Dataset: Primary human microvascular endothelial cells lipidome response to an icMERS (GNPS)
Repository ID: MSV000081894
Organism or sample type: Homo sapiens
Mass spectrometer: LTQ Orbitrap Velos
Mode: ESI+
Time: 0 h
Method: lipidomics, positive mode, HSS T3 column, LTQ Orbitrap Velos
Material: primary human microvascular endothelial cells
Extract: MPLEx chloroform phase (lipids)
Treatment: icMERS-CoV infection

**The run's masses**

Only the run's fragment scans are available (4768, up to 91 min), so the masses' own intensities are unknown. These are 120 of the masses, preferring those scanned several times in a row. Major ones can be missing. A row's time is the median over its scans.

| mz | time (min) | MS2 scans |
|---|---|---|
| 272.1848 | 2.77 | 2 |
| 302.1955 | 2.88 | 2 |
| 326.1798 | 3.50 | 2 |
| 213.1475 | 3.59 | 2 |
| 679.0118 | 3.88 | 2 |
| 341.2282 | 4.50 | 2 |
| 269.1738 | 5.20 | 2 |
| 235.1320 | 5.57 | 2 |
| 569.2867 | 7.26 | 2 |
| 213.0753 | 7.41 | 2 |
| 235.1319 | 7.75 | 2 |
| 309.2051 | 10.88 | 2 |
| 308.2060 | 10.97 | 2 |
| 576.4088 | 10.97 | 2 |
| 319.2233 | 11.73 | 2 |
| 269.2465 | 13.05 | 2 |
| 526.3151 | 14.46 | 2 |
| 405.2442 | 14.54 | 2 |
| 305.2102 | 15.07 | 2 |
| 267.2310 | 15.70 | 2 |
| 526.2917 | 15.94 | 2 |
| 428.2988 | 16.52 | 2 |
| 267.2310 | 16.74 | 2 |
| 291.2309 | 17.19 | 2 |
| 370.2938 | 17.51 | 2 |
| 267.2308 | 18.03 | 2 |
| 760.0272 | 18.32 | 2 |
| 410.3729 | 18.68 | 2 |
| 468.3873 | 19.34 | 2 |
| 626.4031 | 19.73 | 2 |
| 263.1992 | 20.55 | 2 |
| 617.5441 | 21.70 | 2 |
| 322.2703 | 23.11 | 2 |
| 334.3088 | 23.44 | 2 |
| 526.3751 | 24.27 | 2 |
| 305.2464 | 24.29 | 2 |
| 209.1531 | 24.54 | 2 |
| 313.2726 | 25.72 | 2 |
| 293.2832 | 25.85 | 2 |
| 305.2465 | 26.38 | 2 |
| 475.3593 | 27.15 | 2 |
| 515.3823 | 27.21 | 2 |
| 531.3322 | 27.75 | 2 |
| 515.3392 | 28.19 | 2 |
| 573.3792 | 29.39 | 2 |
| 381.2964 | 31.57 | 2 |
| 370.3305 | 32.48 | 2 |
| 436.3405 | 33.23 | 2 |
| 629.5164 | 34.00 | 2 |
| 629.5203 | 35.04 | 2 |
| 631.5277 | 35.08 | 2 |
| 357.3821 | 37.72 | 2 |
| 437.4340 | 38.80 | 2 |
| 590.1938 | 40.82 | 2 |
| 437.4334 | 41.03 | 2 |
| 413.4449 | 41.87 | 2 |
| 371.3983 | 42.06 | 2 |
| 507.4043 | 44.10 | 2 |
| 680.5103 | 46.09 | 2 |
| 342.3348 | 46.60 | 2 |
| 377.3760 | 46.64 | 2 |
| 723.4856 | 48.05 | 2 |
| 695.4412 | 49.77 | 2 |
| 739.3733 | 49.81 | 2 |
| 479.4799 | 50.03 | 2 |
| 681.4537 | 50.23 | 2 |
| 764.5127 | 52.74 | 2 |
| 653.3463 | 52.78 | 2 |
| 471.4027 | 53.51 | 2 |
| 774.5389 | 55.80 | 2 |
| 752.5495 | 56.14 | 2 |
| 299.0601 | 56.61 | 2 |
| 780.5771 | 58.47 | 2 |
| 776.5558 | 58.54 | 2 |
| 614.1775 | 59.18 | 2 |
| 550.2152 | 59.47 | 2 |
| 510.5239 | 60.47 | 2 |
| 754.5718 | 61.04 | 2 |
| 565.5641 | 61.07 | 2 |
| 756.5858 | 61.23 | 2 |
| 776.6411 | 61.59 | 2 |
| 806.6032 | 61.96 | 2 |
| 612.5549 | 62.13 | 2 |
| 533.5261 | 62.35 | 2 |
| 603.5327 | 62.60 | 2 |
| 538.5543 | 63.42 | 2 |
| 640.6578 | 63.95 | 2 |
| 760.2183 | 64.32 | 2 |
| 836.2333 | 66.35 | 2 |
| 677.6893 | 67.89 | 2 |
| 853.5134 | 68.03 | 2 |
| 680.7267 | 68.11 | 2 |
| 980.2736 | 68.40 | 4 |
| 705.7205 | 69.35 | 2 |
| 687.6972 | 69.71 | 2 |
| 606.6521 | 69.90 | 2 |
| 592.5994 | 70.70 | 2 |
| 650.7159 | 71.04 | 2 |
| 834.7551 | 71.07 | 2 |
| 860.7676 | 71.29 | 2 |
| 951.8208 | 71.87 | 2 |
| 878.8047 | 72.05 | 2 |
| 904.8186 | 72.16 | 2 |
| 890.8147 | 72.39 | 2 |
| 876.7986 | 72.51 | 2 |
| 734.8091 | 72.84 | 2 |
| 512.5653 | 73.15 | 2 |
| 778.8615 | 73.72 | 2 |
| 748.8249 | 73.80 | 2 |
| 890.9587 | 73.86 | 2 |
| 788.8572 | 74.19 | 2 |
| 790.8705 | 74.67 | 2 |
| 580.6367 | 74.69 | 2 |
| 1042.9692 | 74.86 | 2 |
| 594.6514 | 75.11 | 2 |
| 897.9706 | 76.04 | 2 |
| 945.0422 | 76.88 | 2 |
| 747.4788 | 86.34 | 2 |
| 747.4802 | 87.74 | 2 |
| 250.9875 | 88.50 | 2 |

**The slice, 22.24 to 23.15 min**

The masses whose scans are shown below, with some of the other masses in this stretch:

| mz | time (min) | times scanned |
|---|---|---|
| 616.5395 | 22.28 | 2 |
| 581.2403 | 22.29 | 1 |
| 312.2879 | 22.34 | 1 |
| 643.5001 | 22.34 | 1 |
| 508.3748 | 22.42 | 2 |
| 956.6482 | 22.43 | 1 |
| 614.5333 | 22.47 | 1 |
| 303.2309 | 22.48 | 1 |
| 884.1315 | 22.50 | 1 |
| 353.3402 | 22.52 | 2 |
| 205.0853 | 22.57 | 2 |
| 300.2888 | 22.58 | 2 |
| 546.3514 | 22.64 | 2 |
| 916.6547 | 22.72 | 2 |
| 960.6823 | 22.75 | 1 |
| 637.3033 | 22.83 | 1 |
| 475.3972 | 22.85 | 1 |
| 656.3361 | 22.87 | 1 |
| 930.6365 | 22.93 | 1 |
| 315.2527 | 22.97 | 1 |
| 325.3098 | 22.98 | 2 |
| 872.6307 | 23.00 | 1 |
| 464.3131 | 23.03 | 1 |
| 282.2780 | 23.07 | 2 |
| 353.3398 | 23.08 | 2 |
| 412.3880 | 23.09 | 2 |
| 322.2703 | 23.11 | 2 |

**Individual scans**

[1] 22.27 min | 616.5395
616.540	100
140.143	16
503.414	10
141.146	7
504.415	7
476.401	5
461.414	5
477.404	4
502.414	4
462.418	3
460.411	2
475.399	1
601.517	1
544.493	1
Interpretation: Likely inorganic or metal-containing ion. A better scan would help confirm this.

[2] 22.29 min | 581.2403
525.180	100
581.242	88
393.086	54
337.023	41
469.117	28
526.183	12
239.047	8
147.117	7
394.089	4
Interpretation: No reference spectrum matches. No formula scored well. Precursor loses C4H8 to 525.180. Fragments with one fitting formula: 147.117 C11H15+.

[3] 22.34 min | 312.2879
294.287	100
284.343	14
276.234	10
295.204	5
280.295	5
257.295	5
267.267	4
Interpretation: Best ion formula, uncertain: C19H38NO2+. A better scan would help confirm this.

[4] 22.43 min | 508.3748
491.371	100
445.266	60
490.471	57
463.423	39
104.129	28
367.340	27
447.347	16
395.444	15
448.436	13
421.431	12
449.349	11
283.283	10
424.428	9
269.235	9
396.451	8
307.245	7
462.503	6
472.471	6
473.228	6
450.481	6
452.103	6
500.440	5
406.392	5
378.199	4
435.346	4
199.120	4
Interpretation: Best ion formula, uncertain: C26H55NO6P+.

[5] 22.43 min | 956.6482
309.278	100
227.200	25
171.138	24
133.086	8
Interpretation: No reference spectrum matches. No formula scored well. Fragments with one fitting formula: 171.138 C10H19O2+, 133.086 C6H13O3+.

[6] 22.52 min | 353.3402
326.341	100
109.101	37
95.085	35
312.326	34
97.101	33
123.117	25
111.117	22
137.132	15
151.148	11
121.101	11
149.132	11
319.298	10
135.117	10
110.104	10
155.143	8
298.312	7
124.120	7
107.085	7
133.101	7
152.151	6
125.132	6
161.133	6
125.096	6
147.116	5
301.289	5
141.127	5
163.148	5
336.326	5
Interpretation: Best ion formula, uncertain: C23H45O2+.
Peaks:
  95.085 = C7H11+
  97.101 = C7H13+
  107.085 = C8H11+
  109.101 = C8H13+
  111.117 = C8H15+
  121.101 = C9H13+
  123.117 = C9H15+
  125.096 = C8H13O+
  125.132 = C9H17+
  133.101 = C10H13+
  135.117 = C10H15+
  137.132 = C10H17+
  141.127 = C9H17O+
  147.116 = C11H15+
  149.132 = C11H17+
  151.148 = C11H19+
  155.143 = C10H19O+ (C13H26O lost)
  161.133 = C12H17+
  163.148 = C12H19+
  301.289 = C22H37+
  319.298 = C22H39O+

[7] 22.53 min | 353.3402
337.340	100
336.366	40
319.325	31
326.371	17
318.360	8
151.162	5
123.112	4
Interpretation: Best ion formula, uncertain: C23H45O2+. A better scan would help confirm this. Much of the strong signal is not assigned to this ion.

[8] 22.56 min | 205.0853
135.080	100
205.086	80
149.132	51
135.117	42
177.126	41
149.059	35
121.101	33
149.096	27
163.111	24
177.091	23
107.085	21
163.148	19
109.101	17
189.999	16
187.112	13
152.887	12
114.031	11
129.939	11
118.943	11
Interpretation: Best ion formula, uncertain: C12H13O3+.

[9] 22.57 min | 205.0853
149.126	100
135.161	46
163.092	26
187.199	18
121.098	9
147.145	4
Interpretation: Best ion formula, uncertain: C12H13O3+. A better scan would help confirm this. Much of the strong signal is not assigned to this ion.

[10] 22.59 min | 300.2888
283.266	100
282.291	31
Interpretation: Composition C18H38NO2+; not identified further.

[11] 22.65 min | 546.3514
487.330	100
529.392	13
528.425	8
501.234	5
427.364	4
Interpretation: Composition C26H54NNaO7P+; not identified further. A better scan would help confirm this. Much of the strong signal is not assigned to this ion.

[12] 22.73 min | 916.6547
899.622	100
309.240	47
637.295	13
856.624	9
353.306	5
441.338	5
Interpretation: Best ion formula, uncertain: C46H94NO16+. A better scan would help confirm this.

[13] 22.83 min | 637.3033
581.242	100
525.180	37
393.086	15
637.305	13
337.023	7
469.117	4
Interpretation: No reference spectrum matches. Formula candidates: C29H49O15+, score 0.80. Under C29H49O15+: assigned product ions: 581.242 C25H41O15+, 525.180 C21H33O15+, 469.117 C17H25O15+, 393.086 C11H21O15+. Precursor loses C4H8 to 581.242.

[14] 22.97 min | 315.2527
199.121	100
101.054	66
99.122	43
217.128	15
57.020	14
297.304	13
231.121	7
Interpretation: Best ion formula, uncertain: C18H35O4+. A better scan would help confirm this. Much of the strong signal is not assigned to this ion.

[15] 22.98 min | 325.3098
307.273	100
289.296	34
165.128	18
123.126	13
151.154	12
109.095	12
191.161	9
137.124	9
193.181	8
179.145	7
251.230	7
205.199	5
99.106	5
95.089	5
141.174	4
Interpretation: Composition C21H41O2+; not identified further. A better scan would help confirm this. Much of the strong signal is not assigned to this ion.

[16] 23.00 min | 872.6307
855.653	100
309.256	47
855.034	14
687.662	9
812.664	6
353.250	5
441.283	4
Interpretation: Best ion formula, uncertain: C44H90NO15+. A better scan would help confirm this. Much of the strong signal is not assigned to this ion.

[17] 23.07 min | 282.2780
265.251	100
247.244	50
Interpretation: Composition C18H36NO+; not identified further.

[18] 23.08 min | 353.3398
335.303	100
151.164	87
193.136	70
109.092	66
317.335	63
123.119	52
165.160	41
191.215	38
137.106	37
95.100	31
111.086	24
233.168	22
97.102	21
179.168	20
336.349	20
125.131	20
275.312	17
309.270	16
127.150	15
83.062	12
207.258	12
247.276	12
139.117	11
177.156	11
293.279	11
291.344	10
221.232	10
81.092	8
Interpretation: Composition C23H45O2+; not identified further. A better scan would help confirm this. Much of the strong signal is not assigned to this ion.

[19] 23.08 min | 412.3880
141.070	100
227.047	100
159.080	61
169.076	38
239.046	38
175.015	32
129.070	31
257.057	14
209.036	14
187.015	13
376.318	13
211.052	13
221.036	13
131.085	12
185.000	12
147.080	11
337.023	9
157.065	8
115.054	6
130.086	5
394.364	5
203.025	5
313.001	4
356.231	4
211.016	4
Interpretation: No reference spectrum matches. No formula scored well. Fragments with one fitting formula: 141.070 C11H9+, 131.085 C10H11+, 130.086 C6H12NO2+, 129.070 C10H9+, 115.054 C9H7+.

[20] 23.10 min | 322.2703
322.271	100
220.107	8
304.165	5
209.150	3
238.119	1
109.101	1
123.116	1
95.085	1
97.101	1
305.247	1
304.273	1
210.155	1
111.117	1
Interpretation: Composition C18H37NNaO2+; not identified further. Another ion of the same compound would help confirm this.

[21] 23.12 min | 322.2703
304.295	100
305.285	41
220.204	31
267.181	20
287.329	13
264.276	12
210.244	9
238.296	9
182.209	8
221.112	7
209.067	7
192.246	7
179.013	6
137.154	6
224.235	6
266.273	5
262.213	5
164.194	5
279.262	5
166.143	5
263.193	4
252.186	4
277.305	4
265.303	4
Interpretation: Composition C18H37NNaO2+; not identified further. Another ion of the same compound would help confirm this.

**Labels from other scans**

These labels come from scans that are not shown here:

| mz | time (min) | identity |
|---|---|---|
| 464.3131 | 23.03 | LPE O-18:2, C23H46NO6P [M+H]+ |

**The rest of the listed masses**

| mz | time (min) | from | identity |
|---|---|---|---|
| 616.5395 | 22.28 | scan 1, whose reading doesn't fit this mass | unassigned |
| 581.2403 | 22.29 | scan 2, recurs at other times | unassigned (perhaps background, or a peak's tail) |
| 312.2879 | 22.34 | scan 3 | tentatively C19H38NO2+ |
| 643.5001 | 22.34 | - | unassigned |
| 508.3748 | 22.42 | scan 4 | tentatively C26H55NO6P+ |
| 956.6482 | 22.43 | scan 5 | unassigned |
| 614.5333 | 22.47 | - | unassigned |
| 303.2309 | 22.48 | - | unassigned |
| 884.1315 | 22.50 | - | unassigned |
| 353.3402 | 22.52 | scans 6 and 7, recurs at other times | tentatively C23H45O2+ (perhaps background, or a peak's tail) |
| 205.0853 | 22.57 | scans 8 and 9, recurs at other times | tentatively C12H13O3+ (perhaps background, or a peak's tail) |
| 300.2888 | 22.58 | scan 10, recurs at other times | probably C18H38NO2+ (perhaps background, or a peak's tail) |
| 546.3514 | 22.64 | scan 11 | probably C26H54NNaO7P+ (the spectrum may be mixed) |
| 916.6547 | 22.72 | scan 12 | tentatively C46H94NO16+ |
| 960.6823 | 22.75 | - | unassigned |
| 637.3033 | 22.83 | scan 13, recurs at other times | unassigned (perhaps background, or a peak's tail) |
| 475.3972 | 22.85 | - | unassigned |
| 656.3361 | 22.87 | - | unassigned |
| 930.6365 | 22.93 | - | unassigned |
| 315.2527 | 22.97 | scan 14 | tentatively C18H35O4+ (the spectrum may be mixed) |
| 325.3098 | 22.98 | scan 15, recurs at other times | probably C21H41O2+ (the spectrum may be mixed) (perhaps background, or a peak's tail) |
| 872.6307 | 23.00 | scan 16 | tentatively C44H90NO15+ (the spectrum may be mixed) |
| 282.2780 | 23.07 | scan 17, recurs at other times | probably C18H36NO+ (perhaps background, or a peak's tail) |
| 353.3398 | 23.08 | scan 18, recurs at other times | probably C23H45O2+ (the spectrum may be mixed) (perhaps background, or a peak's tail) |
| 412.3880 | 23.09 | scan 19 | unassigned |
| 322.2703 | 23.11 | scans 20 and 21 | probably C18H37NNaO2+ |